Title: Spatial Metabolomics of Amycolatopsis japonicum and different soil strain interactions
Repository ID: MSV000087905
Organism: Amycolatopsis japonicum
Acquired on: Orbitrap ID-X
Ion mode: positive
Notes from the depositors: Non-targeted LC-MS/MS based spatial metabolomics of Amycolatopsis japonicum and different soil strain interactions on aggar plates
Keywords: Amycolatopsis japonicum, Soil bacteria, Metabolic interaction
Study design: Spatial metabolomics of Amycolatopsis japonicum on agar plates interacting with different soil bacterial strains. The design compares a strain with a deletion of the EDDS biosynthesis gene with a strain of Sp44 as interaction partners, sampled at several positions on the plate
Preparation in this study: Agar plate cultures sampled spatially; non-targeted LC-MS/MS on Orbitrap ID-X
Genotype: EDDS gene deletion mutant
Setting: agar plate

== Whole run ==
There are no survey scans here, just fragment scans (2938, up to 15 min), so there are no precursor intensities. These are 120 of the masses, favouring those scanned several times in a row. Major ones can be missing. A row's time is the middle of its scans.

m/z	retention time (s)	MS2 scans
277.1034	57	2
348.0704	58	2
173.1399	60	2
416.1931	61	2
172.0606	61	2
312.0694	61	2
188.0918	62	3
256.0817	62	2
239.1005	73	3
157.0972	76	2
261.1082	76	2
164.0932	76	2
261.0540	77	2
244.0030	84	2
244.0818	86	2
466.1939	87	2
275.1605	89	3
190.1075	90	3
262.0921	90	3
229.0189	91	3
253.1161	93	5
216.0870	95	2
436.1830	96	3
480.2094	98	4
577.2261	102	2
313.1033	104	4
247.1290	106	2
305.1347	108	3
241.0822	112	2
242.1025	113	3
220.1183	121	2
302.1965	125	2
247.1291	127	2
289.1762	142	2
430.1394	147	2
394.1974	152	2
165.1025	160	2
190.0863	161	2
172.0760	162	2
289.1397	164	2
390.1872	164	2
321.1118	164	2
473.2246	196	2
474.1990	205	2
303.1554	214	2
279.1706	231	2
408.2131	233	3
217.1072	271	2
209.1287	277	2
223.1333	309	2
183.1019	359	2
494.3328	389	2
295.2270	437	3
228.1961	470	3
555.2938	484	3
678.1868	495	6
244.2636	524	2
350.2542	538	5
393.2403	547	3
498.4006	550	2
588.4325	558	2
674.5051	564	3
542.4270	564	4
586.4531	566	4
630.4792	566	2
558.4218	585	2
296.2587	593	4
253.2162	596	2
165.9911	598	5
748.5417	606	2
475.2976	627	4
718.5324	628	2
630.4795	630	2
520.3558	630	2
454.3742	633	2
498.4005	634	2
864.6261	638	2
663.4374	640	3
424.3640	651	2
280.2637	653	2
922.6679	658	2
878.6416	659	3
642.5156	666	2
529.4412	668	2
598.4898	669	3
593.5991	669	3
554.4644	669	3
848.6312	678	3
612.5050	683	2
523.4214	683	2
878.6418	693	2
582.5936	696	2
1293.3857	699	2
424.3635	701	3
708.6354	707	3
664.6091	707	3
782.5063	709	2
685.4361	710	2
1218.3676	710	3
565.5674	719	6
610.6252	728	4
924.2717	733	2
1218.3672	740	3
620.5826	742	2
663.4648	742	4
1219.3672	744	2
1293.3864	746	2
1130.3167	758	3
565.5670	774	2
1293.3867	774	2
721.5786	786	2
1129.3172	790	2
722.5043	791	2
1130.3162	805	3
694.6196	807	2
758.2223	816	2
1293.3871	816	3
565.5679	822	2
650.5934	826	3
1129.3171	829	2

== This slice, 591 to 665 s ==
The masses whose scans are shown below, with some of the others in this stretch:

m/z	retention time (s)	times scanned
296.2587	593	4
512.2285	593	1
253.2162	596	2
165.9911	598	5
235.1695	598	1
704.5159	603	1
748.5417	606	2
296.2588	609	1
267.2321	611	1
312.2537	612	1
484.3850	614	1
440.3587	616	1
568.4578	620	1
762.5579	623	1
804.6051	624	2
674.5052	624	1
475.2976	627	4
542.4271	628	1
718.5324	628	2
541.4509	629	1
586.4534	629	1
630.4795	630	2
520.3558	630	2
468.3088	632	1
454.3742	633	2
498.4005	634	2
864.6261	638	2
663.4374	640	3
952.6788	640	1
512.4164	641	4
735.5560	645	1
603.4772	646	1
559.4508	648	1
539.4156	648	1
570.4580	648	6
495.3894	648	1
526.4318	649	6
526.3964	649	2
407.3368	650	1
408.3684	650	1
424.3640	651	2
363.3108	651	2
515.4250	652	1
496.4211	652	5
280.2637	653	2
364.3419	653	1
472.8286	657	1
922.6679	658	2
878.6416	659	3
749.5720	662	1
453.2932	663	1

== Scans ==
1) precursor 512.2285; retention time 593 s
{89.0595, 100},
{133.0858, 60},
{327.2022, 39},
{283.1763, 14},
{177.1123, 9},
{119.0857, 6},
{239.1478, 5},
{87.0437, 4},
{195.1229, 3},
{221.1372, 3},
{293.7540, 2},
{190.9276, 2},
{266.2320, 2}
Best ion formula, uncertain: C29H36O6P+. The selected precursor is its M+1 isotope peak. (p = 0.57)

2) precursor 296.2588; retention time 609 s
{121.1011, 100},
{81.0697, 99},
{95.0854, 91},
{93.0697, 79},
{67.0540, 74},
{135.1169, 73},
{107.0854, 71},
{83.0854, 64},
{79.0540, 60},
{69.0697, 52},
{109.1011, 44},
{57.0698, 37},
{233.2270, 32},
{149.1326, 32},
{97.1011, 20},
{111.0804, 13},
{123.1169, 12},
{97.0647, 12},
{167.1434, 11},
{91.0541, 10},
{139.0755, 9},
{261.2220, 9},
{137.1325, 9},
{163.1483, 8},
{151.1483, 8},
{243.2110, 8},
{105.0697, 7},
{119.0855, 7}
Ion formula C18H34NO2+; adduct and structure open. (p = 0.98).
Assigned peaks:
- 261.2220 C18H29O+ (loss of H2O + NH3)
- 243.2110 C18H27+ (loss of 2 H2O + NH3)
- 233.2270 C17H29+ (loss of CH5NO2)
- 167.1434 C11H19O+
- 163.1483 C12H19+
- 151.1483 C11H19+
- 149.1326 C11H17+
- 139.0755 C8H11O2+
- 137.1325 C10H17+
- 135.1169 C10H15+
- 123.1169 C9H15+
- 121.1011 C9H13+
- 119.0855 C9H11+
- 111.0804 C7H11O+
- 109.1011 C8H13+
- 107.0854 C8H11+
- 105.0697 C8H9+
- 97.1011 C7H13+
- 97.0647 C6H9O+
- 95.0854 C7H11+
- 93.0697 C7H9+
- 91.0541 C7H7+
- 83.0854 C6H11+
- 81.0697 C6H9+
- 79.0540 C6H7+
- 69.0697 C5H9+
- 67.0540 C5H7+
- 57.0698 C4H9+

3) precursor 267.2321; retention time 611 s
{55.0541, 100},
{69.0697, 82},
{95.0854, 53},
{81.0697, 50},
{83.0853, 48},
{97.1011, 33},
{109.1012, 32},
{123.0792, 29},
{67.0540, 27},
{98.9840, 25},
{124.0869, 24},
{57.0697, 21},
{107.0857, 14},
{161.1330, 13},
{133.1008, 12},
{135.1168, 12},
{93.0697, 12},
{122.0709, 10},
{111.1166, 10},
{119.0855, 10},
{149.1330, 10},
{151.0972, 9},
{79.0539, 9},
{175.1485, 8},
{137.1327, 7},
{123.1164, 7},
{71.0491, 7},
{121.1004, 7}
Ion formula C17H31O2+; adduct and structure open. (p = 1.00).
Assigned peaks:
- 149.1330 C11H17+
- 137.1327 C10H17+
- 135.1168 C10H15+
- 133.1008 C10H13+
- 123.1164 C9H15+
- 121.1004 C9H13+
- 119.0855 C9H11+
- 111.1166 C8H15+
- 109.1012 C8H13+
- 107.0857 C8H11+
- 97.1011 C7H13+
- 95.0854 C7H11+
- 93.0697 C7H9+
- 83.0853 C6H11+
- 81.0697 C6H9+
- 79.0539 C6H7+
- 71.0491 C4H7O+
- 69.0697 C5H9+
- 67.0540 C5H7+
- 57.0697 C4H9+
- 55.0541 C4H7+

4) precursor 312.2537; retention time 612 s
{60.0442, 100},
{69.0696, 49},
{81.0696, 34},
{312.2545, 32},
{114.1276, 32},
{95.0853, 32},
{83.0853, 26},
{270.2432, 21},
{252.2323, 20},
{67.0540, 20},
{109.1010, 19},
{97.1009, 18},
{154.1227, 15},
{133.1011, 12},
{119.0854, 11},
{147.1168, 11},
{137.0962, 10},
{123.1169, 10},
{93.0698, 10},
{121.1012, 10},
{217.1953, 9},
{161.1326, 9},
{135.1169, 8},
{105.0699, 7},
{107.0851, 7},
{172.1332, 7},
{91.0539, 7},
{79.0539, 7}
Ion formula C18H34NO3+; adduct and structure open. (p = 0.99).
Assigned peaks:
- 312.2545 C18H34NO3+ precursor
- 270.2432 C16H32NO2+ (loss of C2H2O)
- 252.2323 C16H30NO+ (loss of C2H4O2)
- 217.1953 C16H25+
- 172.1332 C9H18NO2+
- 161.1326 C12H17+
- 154.1227 C9H16NO+
- 147.1168 C11H15+
- 137.0962 C9H13O+
- 135.1169 C10H15+
- 133.1011 C10H13+
- 123.1169 C9H15+
- 121.1012 C9H13+
- 119.0854 C9H11+
- 114.1276 C7H16N+
- 109.1010 C8H13+
- 107.0851 C8H11+
- 105.0699 C8H9+
- 97.1009 C7H13+
- 95.0853 C7H11+
- 93.0698 C7H9+
- 91.0539 C7H7+
- 83.0853 C6H11+
- 81.0696 C6H9+
- 79.0539 C6H7+
- 69.0696 C5H9+
- 67.0540 C5H7+
- 60.0442 C2H6NO+

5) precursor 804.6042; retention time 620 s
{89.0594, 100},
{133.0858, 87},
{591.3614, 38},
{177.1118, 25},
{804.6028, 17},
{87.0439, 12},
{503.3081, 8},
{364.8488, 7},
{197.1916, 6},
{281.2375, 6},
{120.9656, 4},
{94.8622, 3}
Best ion formula, uncertain: C40H86NO14+. (p = 0.50).
Chance of each structure for C40H82O14 [M+NH4]+:
- CCCCCCCCCCCCCCOCCOCCOCCOCCOCCOCCOCCOCCOCCOCCOCCOCCOCCO 42%
- something else 58%
Assigned peaks:
- 804.6028 C40H86NO14+ precursor
- 177.1118 C8H17O4+
- 133.0858 C6H13O3+
- 89.0594 C4H9O2+
- 87.0439 C4H7O2+

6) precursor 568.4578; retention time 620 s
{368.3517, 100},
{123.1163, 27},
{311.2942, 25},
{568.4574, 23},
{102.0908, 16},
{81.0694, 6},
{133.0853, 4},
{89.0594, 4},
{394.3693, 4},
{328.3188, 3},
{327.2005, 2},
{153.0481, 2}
Ion formula C33H62NO6+; adduct and structure open. (p = 0.99).
Assigned peaks:
- 568.4574 C33H62NO6+ precursor
- 368.3517 C23H46NO2+
- 311.2942 C20H39O2+
- 123.1163 C9H15+
- 102.0908 C5H12NO+
- 81.0694 C6H9+

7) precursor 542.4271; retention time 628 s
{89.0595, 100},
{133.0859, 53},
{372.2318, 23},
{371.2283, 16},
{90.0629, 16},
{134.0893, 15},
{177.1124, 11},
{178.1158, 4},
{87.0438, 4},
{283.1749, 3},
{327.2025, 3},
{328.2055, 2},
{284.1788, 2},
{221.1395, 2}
Ion C27H60NO9+, likely [M+NH4]+ of C27H56O9; structure open. (p = 0.96). Likely class: Organooxygen compounds.
Chance of each structure for C27H56O9 [M+NH4]+:
- CCCCCCCCCCCOCCOCCOCCOCCOCCOCCOCCOCCO 18%
- CCCCCCCCCC(C)OCCOCCOCCOCCOCCOCCOCCOCCO (in silico) 10%
- CCCCCCCCC(CC)OCCOCCOCCOCCOCCOCCOCCOCCO (in silico) 4%
- something else 68%
Assigned peaks:
- 371.2283 C16H35O9+
- 177.1124 C8H17O4+
- 133.0859 C6H13O3+
- 89.0595 C4H9O2+

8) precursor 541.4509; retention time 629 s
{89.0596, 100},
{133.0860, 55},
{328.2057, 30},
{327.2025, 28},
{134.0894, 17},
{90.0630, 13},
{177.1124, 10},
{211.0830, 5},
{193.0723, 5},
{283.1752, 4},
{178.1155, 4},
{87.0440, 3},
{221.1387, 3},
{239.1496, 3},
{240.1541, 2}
Tentatively CCCCCCCCCCCCCCOCCOCCOCCOCCOCCOCCOCCO or a related isomer (C28H58O8, [M+NH4]+). The selected precursor is its M+1 isotope peak. (p = 0.54)

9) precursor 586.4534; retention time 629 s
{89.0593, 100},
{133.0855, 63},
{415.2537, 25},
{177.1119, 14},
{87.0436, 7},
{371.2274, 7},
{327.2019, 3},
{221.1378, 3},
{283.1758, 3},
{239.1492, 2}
Ion C29H64NO10+, likely [M+NH4]+ of C29H60O10; structure open. (p = 0.97).
Chance of each structure for C29H60O10 [M+NH4]+:
- CCCCCCCCCCCOCCOCCOCCOCCOCCOCCOCCOCCOCCO 17%
- CCCCCCCCCC(C)OCCOCCOCCOCCOCCOCCOCCOCCOCCO (in silico) 5%
- something else 78%
Assigned peaks:
- 415.2537 C18H39O10+
- 371.2274 C16H35O9+
- 177.1119 C8H17O4+
- 133.0855 C6H13O3+
- 89.0593 C4H9O2+
- 87.0436 C4H7O2+

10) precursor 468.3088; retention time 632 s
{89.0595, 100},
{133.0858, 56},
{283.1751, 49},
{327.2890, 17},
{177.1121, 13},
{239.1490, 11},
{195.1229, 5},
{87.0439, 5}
Ion formula C22H47NO7P+; adduct and structure open. (p = 1.00).
Assigned peaks:
- 327.2890 C20H39O3+
- 177.1121 C8H17O4+
- 133.0858 C6H13O3+
- 89.0595 C4H9O2+
- 87.0439 C4H7O2+

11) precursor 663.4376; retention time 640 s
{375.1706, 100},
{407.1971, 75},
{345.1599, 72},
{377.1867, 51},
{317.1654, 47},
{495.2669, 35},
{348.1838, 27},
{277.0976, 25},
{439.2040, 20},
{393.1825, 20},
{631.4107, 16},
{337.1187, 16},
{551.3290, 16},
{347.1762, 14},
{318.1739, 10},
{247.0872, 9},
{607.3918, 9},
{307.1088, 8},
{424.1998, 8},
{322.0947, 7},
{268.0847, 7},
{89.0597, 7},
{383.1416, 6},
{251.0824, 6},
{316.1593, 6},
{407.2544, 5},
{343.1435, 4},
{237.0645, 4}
Ion C40H59N2O6+, likely [M+H]+ of C40H58N2O6; structure open. (p = 0.97).
Assigned peaks:
- 631.4107 C39H55N2O5+ (loss of CH4O)
- 407.2544 C22H35N2O5+
- 407.1971 C24H27N2O4+
- 377.1867 C23H25N2O3+
- 375.1706 C23H23N2O3+
- 348.1838 C22H24N2O2+•
- 347.1762 C22H23N2O2+
- 345.1599 C22H21N2O2+
- 343.1435 C22H19N2O2+
- 337.1187 C19H17N2O4+
- 317.1654 C21H21N2O+
- 277.0976 C17H13N2O2+
- 247.0872 C16H11N2O+

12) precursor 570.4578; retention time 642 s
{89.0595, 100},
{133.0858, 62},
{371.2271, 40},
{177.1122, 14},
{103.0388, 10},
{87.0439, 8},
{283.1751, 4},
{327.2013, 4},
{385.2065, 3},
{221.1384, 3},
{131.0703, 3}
Ion C29H64NO9+, likely [M+NH4]+ of C29H60O9; structure open. (p = 0.96). Likely class: Organooxygen compounds.
Chance of each structure for C29H60O9 [M+NH4]+:
- CCCCCCCCCCCC(C)OCCOCCOCCOCCOCCOCCOCCOCCO 26%
- CCCCCCCCCCCCCOCCOCCOCCOCCOCCOCCOCCOCCO 14%
- CCCCCCCCCCC(CC)OCCOCCOCCOCCOCCOCCOCCOCCO (in silico) 4%
- CCCCCCC(CCCCCC)OCCOCCOCCOCCOCCOCCOCCOCCO (in silico) 3%
- something else 53%
Assigned peaks:
- 371.2271 C16H35O9+
- 283.1751 C12H27O7+
- 177.1122 C8H17O4+
- 133.0858 C6H13O3+
- 103.0388 C4H7O3+
- 89.0595 C4H9O2+
- 87.0439 C4H7O2+

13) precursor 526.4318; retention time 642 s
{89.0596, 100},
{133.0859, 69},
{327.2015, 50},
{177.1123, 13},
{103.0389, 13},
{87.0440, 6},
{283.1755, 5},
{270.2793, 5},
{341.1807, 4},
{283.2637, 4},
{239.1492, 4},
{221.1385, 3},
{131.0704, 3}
Ion C27H60NO8+, likely [M+NH4]+ of C27H56O8; structure open. (p = 0.98).
Chance of each structure for C27H56O8 [M+NH4]+:
- CCCCCCCCCCCCCOCCOCCOCCOCCOCCOCCOCCO 19%
- CCCCCCCCCCCC(C)OCCOCCOCCOCCOCCOCCOCCO (in silico) 10%
- something else 71%
Assigned peaks:
- 327.2015 C14H31O8+
- 283.2637 C18H35O2+
- 283.1755 C12H27O7+
- 270.2793 C17H36NO+
- 239.1492 C10H23O6+
- 103.0389 C4H7O3+
- 87.0440 C4H7O2+

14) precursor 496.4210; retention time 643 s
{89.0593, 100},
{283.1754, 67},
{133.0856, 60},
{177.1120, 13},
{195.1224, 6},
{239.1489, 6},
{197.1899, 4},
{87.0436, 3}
Ion C26H58NO7+, likely [M+NH4]+ of C26H54O7; structure open. (p = 0.92). Likely class: Organooxygen compounds.
Assigned peaks:
- 283.1754 C12H27O7+
- 239.1489 C10H23O6+
- 197.1899 C13H25O+
- 195.1224 C8H19O5+

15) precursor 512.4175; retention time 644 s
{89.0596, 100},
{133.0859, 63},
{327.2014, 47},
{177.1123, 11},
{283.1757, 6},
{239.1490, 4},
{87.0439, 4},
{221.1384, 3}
Ion C26H58NO8+, likely [M+NH4]+ of C26H54O8; structure open. (p = 0.96).
Assigned peaks:
- 327.2014 C14H31O8+
- 283.1757 C12H27O7+
- 239.1490 C10H23O6+
- 177.1123 C8H17O4+
- 133.0859 C6H13O3+
- 89.0596 C4H9O2+

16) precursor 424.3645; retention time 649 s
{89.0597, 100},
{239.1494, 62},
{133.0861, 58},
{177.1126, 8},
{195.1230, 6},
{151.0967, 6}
Likely Laureth-5, CCCCCCCCCCCCOCCOCCOCCOCCOCCO or a close isomer (C22H46O6, [M+NH4]+). (p = 0.78).
Chance of each structure for C22H46O6 [M+NH4]+:
- Laureth-5, CCCCCCCCCCCCOCCOCCOCCOCCOCCO 49%
- CCCCCCCCCCC(C)OCCOCCOCCOCCOCCO 17%
- CCCCCCCCCC(CC)OCCOCCOCCOCCOCCO 9%
- CCCCCCCC(CCCC)OCCOCCOCCOCCOCCO 4%
- something else 21%
Assigned peaks:
- 239.1494 C10H23O6+
- 195.1230 C8H19O5+
- 151.0967 C6H15O4+

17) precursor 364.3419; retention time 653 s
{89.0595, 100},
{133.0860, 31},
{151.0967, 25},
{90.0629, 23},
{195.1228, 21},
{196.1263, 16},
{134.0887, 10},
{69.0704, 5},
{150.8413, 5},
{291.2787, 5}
Ion C20H46NO4+, likely [M+NH4]+ of C20H42O4; structure open. (p = 0.89).
Chance of each structure for C20H42O4 [M+NH4]+:
- 2-[2-(2-tetradecoxyethoxy)ethoxy]ethanol, CCCCCCCCCCCCCCOCCOCCOCCO 52%
- something else 48%
Assigned peaks:
- 151.0967 C6H15O4+
- 69.0704 C5H9+

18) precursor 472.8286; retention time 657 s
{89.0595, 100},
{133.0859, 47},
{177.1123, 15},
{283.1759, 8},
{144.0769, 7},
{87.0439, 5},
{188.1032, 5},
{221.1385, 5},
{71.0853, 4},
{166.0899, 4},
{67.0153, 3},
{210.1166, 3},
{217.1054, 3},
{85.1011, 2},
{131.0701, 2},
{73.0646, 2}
By mass alone: 144.0769 C5H10N3O2+, 133.0859 C6H13O3+, 89.0595 C4H9O2+, 87.0439 C4H7O2+. Often a marker: 133.0859 (polyethylene glycol unit), 89.0595 (polyethylene glycol unit); isomers are possible.

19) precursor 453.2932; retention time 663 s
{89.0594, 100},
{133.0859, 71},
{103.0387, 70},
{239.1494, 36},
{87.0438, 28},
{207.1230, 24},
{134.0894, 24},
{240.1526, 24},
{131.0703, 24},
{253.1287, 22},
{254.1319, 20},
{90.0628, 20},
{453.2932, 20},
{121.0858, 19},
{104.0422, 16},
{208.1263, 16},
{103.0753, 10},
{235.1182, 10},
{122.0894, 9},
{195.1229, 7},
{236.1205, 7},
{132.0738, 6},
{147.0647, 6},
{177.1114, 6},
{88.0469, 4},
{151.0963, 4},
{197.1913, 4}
By mass alone: 133.0859 C6H13O3+, 131.0703 C6H11O3+, 121.0858 C5H13O3+, 103.0753 C5H11O2+, 103.0387 C4H7O3+, 89.0594 C4H9O2+, 87.0438 C4H7O2+. Often a marker: 133.0859 (polyethylene glycol unit), 89.0594 (polyethylene glycol unit); isomers are possible.

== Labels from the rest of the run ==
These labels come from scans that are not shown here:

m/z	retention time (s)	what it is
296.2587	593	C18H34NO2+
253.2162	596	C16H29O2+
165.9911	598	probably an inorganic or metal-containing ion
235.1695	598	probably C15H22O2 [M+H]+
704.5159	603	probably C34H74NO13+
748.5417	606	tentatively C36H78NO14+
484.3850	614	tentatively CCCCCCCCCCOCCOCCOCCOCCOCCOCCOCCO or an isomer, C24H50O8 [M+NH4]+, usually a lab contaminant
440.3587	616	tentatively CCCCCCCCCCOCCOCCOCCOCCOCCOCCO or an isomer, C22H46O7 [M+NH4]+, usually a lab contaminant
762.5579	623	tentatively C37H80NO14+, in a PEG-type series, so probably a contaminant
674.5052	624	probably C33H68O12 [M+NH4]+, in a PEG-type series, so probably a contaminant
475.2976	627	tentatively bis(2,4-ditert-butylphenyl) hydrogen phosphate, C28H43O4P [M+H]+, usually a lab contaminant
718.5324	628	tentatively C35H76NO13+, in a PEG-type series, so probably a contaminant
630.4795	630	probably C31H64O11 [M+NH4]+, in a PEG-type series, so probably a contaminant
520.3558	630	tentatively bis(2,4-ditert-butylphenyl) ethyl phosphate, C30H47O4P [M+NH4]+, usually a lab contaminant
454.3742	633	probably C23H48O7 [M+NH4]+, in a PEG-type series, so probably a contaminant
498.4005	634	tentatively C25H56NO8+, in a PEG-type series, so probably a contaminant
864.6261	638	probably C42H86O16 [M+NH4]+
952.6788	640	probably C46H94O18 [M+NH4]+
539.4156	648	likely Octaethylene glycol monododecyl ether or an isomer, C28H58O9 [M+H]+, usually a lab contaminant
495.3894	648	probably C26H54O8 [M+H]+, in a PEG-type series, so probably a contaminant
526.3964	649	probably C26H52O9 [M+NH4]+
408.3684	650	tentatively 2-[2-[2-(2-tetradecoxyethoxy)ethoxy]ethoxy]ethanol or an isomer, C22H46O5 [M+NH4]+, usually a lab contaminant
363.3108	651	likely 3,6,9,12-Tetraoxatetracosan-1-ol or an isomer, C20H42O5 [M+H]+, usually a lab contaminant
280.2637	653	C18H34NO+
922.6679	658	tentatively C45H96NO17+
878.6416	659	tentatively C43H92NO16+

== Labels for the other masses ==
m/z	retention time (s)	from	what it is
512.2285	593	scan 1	perhaps an isotope peak of C29H36O6P+
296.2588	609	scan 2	C18H34NO2+
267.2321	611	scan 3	C17H31O2+
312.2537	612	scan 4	C18H34NO3+
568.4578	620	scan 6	C33H62NO6+
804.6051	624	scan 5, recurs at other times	tentatively C40H86NO14+ (perhaps background, or a peak's tail)
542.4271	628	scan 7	probably C27H56O9 [M+NH4]+, in a PEG-type series, so probably a contaminant
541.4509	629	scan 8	perhaps an isotope peak of C28H62NO8+
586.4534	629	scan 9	probably C29H60O10 [M+NH4]+, in a PEG-type series, so probably a contaminant
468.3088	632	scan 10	C22H47NO7P+
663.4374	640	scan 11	probably C40H58N2O6 [M+H]+
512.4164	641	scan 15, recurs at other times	probably C26H54O8 [M+NH4]+ (perhaps background, or a peak's tail)
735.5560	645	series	likely an ethoxylated polymer, in a series 44.026 Da apart in neutral mass
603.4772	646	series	likely an ethoxylated polymer, in a series 44.026 Da apart in neutral mass
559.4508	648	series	likely an ethoxylated polymer, in a series 44.026 Da apart in neutral mass
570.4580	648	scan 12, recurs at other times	probably C29H60O9 [M+NH4]+ (perhaps background, or a peak's tail)
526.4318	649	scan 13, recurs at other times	probably C27H56O8 [M+NH4]+ (perhaps background, or a peak's tail)
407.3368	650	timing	probably [M+H]+ of the molecule that gives 424.3640 (likely Laureth-5 or an isomer), usually a lab contaminant
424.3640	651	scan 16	likely Laureth-5 or an isomer, C22H46O6 [M+NH4]+, usually a lab contaminant
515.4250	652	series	likely an ethoxylated polymer, in a series 44.026 Da apart in neutral mass
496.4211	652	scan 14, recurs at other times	probably C26H54O7 [M+NH4]+ (perhaps background, or a peak's tail)
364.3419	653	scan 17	probably C20H42O4 [M+NH4]+
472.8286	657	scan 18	unlabelled
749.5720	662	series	likely an ethoxylated polymer, in a series 44.026 Da apart in neutral mass
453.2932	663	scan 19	unlabelled

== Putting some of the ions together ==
- At 651 s, 2 masses probably come from one molecule, likely Laureth-5 or an isomer (C22H46O6), usually a lab contaminant: 424.3640 [M+NH4]+ and 407.3368 [M+H]+.